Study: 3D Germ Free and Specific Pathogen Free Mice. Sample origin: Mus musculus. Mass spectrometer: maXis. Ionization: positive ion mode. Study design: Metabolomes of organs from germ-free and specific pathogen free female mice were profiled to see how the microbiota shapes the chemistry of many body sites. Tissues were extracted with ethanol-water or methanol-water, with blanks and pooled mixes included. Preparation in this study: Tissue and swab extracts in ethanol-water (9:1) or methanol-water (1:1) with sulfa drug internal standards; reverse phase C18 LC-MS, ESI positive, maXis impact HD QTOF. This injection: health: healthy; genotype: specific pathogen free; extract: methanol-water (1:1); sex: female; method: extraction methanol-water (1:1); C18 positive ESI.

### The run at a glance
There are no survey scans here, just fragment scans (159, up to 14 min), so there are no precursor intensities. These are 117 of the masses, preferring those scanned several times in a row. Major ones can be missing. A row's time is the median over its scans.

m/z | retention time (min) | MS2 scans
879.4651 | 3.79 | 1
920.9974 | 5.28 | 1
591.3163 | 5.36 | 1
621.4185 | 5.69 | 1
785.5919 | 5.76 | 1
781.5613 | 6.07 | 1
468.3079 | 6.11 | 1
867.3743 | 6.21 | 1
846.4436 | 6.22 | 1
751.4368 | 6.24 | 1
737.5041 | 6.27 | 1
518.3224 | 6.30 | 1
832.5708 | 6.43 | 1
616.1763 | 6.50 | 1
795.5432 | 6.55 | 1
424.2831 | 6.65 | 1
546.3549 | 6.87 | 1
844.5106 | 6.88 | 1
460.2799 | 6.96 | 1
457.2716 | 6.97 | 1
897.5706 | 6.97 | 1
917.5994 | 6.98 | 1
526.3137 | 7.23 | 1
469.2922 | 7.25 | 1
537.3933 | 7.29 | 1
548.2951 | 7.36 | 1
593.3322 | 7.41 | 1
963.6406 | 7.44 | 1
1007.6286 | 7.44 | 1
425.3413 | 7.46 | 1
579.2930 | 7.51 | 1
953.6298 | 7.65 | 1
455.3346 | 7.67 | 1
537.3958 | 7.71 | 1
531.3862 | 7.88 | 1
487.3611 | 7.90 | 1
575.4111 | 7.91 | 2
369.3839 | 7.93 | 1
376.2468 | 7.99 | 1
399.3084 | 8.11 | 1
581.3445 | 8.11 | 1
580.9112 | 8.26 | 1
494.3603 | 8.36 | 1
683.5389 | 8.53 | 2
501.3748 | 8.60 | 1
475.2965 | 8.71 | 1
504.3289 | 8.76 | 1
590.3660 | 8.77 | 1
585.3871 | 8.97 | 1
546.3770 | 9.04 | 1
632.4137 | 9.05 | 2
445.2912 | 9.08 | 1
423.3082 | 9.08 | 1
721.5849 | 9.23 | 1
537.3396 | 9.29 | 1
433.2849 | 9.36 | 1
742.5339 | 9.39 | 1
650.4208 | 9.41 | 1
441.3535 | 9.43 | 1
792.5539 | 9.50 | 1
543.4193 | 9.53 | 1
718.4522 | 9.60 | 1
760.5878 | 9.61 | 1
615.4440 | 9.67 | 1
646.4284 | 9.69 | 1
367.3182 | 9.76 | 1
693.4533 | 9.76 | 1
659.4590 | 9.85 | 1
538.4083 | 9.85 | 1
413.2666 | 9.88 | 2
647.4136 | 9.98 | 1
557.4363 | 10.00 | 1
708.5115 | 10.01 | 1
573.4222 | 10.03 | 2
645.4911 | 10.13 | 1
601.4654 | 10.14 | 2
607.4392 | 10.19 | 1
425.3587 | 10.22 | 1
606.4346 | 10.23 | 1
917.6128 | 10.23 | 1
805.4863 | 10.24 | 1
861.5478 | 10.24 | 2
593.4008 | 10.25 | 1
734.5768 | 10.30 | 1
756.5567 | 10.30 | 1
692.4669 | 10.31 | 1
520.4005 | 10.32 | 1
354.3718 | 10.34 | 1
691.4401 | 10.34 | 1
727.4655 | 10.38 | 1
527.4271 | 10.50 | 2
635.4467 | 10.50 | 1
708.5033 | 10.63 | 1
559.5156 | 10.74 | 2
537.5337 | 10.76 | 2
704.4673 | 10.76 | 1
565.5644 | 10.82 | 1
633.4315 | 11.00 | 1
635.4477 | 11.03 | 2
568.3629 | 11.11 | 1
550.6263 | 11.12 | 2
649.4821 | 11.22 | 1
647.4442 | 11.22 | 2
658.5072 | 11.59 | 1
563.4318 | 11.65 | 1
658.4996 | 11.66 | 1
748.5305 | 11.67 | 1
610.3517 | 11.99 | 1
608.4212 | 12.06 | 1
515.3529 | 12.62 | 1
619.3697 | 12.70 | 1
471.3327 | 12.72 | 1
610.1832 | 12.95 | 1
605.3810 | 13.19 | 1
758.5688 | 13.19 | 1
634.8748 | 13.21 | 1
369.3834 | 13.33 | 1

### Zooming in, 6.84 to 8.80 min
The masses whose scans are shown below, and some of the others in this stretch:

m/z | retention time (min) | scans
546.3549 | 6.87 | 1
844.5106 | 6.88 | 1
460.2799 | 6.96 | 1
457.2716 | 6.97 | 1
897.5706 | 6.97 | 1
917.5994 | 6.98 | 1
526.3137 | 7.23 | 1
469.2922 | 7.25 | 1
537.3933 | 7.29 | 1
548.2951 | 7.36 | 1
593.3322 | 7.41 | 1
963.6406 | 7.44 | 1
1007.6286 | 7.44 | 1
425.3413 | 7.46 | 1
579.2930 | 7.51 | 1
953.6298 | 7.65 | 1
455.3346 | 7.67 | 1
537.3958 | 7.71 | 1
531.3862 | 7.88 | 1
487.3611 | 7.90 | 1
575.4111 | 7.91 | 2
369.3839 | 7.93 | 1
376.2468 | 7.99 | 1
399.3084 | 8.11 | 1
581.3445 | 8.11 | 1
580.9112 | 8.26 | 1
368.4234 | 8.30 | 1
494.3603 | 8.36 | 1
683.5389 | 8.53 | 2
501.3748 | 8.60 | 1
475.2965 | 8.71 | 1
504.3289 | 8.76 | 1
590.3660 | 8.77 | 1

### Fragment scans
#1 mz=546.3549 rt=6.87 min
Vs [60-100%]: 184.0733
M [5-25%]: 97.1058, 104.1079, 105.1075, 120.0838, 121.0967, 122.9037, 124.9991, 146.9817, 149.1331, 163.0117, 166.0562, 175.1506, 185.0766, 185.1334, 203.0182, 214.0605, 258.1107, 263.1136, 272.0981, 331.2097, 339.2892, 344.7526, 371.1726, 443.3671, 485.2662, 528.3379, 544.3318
Likely the lipid LPC 20:3 (C28H52NO7P, [M+H]+).

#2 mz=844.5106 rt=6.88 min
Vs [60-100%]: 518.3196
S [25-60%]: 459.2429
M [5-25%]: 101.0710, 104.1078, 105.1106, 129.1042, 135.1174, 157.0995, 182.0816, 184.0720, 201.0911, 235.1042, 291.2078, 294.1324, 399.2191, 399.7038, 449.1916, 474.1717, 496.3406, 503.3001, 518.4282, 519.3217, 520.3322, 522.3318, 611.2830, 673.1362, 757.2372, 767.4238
Low-mass fragments fit 135.1174 C10H15+, 104.1078 C5H14NO+, 101.0710 C4H9N2O+. Often a marker: 104.1078 (choline); isomers are possible.

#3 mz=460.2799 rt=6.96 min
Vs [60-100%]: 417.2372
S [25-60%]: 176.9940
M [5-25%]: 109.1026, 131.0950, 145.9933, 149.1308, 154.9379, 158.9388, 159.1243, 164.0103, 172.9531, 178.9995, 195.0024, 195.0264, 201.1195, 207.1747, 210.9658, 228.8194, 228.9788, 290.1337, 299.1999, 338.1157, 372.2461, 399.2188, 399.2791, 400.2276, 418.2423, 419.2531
Likely the lipid LPE O-16:1 (C21H44NO6P, [M+Na]+). Confidence 0.75.
Annotated peaks: 417.2372: C19H39NaO6P+ (loss of C2H5N) | 207.1747: C14H23O+ | 195.0024: C3H9NaO6P+

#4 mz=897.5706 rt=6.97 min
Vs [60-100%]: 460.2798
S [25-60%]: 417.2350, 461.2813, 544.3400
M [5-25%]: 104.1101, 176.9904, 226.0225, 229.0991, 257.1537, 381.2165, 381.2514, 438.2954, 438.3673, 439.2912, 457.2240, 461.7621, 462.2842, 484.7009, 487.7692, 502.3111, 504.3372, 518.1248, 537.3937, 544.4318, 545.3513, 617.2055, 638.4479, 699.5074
Comes out with scan 3, and the two masses fit one molecule, C21H44NO6P, as [M+Na]+ there and [2M+Na]+ here. A weak lead: LPE O-16:1, C21H44NO6P, [2M+Na]+. Another ion of the same compound would help confirm this. Confidence 0.70.

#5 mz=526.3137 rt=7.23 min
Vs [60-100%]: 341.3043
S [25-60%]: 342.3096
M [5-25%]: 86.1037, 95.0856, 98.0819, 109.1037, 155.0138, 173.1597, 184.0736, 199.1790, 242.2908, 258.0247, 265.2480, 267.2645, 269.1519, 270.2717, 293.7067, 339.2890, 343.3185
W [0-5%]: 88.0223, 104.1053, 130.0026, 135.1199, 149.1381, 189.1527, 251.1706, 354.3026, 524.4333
Likely the lipid LPS 18:0 (C24H48NO9P, [M+H]+). Confidence 0.75.
Annotated peaks: 343.3185: C21H43O3+ | 341.3043: C21H41O3+ | 339.2890: C21H39O3+ | 184.0736: C5H15NO4P+ | 95.0856: C7H11+

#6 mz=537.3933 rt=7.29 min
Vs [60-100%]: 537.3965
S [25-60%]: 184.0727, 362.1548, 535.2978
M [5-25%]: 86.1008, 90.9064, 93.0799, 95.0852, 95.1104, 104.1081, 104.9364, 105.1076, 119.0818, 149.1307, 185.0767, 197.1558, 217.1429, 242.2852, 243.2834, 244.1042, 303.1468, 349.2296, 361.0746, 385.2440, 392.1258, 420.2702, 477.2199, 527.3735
Low-mass fragments fit 95.0852 C7H11+.

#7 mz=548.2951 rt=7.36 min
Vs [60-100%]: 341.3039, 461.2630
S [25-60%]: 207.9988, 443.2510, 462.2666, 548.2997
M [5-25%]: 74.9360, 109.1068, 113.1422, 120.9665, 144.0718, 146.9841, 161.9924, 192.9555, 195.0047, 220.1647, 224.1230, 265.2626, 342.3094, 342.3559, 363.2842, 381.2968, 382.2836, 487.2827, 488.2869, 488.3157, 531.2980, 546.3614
A weak lead: LPS 18:0, C24H48NO9P, [M+Na]+. Confidence 0.55.
Annotated peaks: 548.2997: C24H48NNaO9P+ (precursor) | 461.2630: C21H43NaO7P+ (loss of C3H5NO2) | 381.2968: C21H42NaO4+ | 341.3039: C21H41O3+ | 207.9988: C3H8NNaO6P+ | 161.9924: C2H6NNaO4P+ | 146.9841: C4H4O4P+

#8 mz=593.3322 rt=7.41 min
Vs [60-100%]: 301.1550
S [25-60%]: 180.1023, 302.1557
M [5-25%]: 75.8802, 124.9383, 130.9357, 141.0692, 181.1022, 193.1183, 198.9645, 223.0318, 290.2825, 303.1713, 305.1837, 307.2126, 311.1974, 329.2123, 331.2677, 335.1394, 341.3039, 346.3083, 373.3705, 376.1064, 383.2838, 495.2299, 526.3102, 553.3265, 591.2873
C33H45N4O6+; most likely C33H44N4O6 as [M+H]+. No structure assigned. Confidence 0.82. Class: Tetrapyrroles and derivatives.
Candidates for C33H44N4O6 [M+H]+, with the chance of each: 0.46 Urobilinogen, CCC1=C(C)C(Cc2[nH]c(Cc3[nH]c(CC4NC(=O)C(C)=C4CC)c(C)c3CCC(=O)O)c(CCC(=O)O)c2C)NC1=O | 0.05 CCC1=C(C)C(Cc2[nH]c(Cc3[nH]c(C=C4NC(=O)C(C)C4CC)c(C)c3CCC(O)O)c(CCC(=O)O)c2C)=NC1=O | 0.04 CCC1=C(C)C(Cc2[nH]c(Cc3[nH]c(C=C4NC(O)C(C)C4CC)c(C)c3CCC(=O)O)c(CCC(=O)O)c2C)=NC1=O | 0.45 not listed
Annotated peaks: 553.3265: C32H45N2O6+ (loss of CN2) | 335.1394: C20H19N2O3+ | 329.2123: C21H29O3+ | 311.1974: C16H27N2O4+ | 303.1713: C17H23N2O3+ | 301.1550: C17H21N2O3+ | 290.2825: C20H36N+ | 193.1183: C7H17N2O4+ | 181.1022: C14H13+ | 180.1023: C10H14NO2+ | 141.0692: C11H9+

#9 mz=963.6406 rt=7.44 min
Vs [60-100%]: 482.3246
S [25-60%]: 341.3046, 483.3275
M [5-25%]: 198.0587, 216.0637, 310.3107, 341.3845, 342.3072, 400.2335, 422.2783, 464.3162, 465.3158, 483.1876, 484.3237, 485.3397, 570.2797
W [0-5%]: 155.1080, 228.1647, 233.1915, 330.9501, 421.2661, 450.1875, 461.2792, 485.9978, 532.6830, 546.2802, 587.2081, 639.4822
Best ion formula, uncertain: C46H97N2O14P2+. This scan alone may not settle the call. Confidence 0.68.
Annotated peaks: 570.2797: C21H50NO12P2+ | 341.3046: C21H41O3+ | 310.3107: C20H40NO+ | 233.1915: C16H25O+ | 216.0637: C5H15NO6P+

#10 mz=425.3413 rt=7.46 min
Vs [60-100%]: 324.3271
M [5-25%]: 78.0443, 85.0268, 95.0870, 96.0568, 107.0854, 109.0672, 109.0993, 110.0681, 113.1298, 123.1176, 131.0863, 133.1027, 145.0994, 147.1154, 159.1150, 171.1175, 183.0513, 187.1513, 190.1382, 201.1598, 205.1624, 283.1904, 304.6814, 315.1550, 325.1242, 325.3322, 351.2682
Best ion formula, uncertain: C29H45O2+. Some main peaks are unassigned, so the spectrum may be mixed.

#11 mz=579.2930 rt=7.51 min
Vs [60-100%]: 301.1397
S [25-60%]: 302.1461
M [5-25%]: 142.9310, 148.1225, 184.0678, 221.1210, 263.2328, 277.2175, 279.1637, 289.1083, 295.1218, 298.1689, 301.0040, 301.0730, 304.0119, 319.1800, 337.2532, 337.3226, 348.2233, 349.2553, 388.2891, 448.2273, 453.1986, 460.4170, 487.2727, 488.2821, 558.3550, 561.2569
Best ion formula, uncertain: C32H44NaO8+. This scan alone may not settle the call.

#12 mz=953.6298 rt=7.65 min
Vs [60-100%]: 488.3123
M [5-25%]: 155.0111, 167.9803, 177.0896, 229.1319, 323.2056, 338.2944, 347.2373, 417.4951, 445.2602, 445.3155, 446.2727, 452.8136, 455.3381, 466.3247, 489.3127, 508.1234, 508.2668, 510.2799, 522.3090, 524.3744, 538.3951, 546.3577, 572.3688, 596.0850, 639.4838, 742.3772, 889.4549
A weak lead: LPE O-18:1, C23H48NO6P, [2M+Na]+. Another ion of the same compound would help confirm this. Confidence 0.61.
Annotated peaks: 572.3688: C28H56NNaO7P+ | 538.3951: C27H56NO9+

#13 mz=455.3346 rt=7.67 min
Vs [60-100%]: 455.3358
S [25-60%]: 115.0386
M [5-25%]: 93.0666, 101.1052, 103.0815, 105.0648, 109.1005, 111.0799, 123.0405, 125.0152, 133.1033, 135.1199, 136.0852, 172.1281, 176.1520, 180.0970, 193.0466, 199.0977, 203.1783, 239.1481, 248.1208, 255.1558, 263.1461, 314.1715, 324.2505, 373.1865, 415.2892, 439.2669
Low-mass fragments fit 115.0386 C5H7O3+, 109.1005 C8H13+.

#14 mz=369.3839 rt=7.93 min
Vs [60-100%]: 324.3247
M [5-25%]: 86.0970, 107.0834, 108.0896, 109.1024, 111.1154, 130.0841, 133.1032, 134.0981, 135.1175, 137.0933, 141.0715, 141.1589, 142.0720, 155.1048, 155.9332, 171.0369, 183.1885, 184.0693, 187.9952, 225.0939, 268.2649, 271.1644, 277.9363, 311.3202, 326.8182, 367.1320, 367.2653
Best ion formula, uncertain: C23H49N2O+. Some main peaks are unassigned, so the spectrum may be mixed.

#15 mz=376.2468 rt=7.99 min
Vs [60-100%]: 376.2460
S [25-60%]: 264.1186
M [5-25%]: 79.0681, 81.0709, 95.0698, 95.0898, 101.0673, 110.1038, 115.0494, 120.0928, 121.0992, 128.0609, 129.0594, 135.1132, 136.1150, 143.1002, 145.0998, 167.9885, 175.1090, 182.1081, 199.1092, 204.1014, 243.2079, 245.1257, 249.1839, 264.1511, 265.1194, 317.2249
Best ion formula, uncertain: C22H34NO4+. Some main peaks are unassigned, so the spectrum may be mixed.

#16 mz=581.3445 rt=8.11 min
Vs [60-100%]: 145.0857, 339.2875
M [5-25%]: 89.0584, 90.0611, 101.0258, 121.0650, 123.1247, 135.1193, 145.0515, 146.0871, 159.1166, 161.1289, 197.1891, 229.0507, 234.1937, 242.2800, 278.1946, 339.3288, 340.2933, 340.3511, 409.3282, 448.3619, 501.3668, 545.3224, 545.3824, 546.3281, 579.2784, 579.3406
C28H54O10P+; most likely C28H53O10P as [M+H]+. No structure assigned. This scan alone may not settle the call. Confidence 0.74.
Annotated peaks: 545.3224: C28H50O8P+ (loss of 2 H2O) | 339.2875: C21H39O3+ | 229.0507: C13H9O4+ | 197.1891: C13H25O+ | 159.1166: C12H15+ | 145.0857: C7H13O3+ | 121.0650: C8H9O+

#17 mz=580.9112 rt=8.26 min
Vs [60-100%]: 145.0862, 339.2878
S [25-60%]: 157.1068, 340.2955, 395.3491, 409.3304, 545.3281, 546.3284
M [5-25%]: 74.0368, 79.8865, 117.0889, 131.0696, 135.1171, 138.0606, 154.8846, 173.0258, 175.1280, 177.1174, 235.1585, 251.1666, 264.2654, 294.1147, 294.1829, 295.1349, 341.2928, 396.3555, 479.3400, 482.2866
Low-mass fragments fit 145.0862 C7H13O3+, 135.1171 C10H15+.

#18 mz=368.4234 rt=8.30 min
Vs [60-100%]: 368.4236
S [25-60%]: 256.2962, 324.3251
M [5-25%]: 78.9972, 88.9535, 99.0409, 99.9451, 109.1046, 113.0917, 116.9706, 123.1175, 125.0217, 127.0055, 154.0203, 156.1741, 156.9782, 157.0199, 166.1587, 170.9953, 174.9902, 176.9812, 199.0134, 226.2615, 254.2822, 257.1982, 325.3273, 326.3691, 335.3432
C25H54N+; most likely C25H54N as [M]+. No structure assigned. Some main peaks are unassigned, so the spectrum may be mixed.

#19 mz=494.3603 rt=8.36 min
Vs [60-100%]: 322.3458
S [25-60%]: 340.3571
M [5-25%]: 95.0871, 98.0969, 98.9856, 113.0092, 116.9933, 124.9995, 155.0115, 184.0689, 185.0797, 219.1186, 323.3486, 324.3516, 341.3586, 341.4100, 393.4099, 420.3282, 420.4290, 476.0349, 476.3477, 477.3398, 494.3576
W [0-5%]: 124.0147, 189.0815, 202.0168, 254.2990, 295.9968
A weak lead: LPE O-20:1, C25H52NO6P, [M+H]+. Confidence 0.65.
Annotated peaks: 494.3576: C25H53NO6P+ (precursor) | 476.3477: C25H51NO5P+ (loss of H2O) | 340.3571: C22H46NO+ | 322.3458: C22H44N+ | 124.9995: C2H6O4P+ | 98.0969: C6H12N+

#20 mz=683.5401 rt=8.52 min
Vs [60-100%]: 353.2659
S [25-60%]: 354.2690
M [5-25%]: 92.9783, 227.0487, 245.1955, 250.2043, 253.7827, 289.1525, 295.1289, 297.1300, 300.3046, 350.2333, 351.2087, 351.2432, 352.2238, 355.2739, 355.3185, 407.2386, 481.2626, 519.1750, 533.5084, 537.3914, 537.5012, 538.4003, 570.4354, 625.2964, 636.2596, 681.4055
Best ion formula, uncertain: C38H76NaO8+. This scan alone may not settle the call.

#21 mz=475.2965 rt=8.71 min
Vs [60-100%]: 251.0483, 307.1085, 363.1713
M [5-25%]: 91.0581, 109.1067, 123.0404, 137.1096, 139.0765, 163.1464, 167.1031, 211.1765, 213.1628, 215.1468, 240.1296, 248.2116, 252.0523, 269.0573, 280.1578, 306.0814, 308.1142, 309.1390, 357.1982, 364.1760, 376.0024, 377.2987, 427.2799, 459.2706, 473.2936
C28H44O4P+; most likely C28H43O4P as [M+H]+. No structure assigned. Confidence 0.81. Class: Organic phosphoric acids and derivatives.
Candidates for C28H43O4P [M+H]+, with the chance of each: 0.37 CC(C)(C)CC(C)(C)c1ccc(OP(=O)(O)Oc2ccc(C(C)(C)CC(C)(C)C)cc2)cc1 | 0.08 bis(4-tert-butylphenyl) 2-ethylhexyl phosphate, CCCCC(CC)COP(=O)(Oc1ccc(C(C)(C)C)cc1)Oc1ccc(C(C)(C)C)cc1 | 0.08 bis(2,4-ditert-butylphenyl) hydrogen phosphate, CC(C)(C)c1ccc(OP(=O)(O)Oc2ccc(C(C)(C)C)cc2C(C)(C)C)c(C(C)(C)C)c1 | 0.47 not listed
Annotated peaks: 363.1713: C20H28O4P+ | 307.1085: C16H20O4P+ | 213.1628: C16H21+

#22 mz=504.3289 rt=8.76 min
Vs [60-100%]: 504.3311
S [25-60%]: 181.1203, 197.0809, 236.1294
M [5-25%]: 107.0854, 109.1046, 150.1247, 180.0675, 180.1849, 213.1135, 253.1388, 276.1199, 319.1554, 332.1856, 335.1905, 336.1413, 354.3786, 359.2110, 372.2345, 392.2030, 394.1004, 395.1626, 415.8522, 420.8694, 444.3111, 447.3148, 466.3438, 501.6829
Best ion formula, uncertain: C27H47NNaO6+. This scan alone may not settle the call.

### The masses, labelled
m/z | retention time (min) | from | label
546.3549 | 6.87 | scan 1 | likely LPC 20:3, C28H52NO7P [M+H]+
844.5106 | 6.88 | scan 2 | not assigned
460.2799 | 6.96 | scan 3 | likely LPE O-16:1, C21H44NO6P [M+Na]+
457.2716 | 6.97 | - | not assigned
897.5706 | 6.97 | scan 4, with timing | probably [2M+Na]+ of the molecule that gives 460.2799 (likely LPE O-16:1)
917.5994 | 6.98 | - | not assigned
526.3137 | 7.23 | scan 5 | likely LPS 18:0, C24H48NO9P [M+H]+
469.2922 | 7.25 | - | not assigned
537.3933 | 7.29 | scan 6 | not assigned
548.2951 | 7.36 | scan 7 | tentatively LPS 18:0, C24H48NO9P [M+Na]+
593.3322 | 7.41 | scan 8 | probably C33H44N4O6 [M+H]+
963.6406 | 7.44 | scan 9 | tentatively C46H97N2O14P2+
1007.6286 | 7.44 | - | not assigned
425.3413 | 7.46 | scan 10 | tentatively C29H45O2+ (the spectrum may be mixed)
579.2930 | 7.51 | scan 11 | tentatively C32H44NaO8+
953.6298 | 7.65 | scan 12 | tentatively LPE O-18:1, C23H48NO6P [2M+Na]+
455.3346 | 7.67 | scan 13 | not assigned
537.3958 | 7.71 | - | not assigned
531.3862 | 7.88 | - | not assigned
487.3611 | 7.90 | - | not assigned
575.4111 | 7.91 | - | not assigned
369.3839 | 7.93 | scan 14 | tentatively C23H49N2O+ (the spectrum may be mixed)
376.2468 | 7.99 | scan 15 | tentatively C22H34NO4+ (the spectrum may be mixed)
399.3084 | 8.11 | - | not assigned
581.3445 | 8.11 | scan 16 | probably C28H53O10P [M+H]+
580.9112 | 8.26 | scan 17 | not assigned
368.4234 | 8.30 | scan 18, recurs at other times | probably C25H54N [M]+ (the spectrum may be mixed) (perhaps background, or a peak's tail)
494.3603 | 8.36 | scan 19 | tentatively LPE O-20:1, C25H52NO6P [M+H]+
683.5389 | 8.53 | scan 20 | tentatively C38H76NaO8+
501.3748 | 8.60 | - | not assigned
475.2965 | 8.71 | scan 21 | probably C28H43O4P [M+H]+
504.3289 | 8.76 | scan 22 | tentatively C27H47NNaO6+
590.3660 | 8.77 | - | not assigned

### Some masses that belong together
- At 6.96 min, 2 masses probably come from one molecule, likely LPE O-16:1 (C21H44NO6P): 460.2799 [M+Na]+ and 897.5706 [2M+Na]+.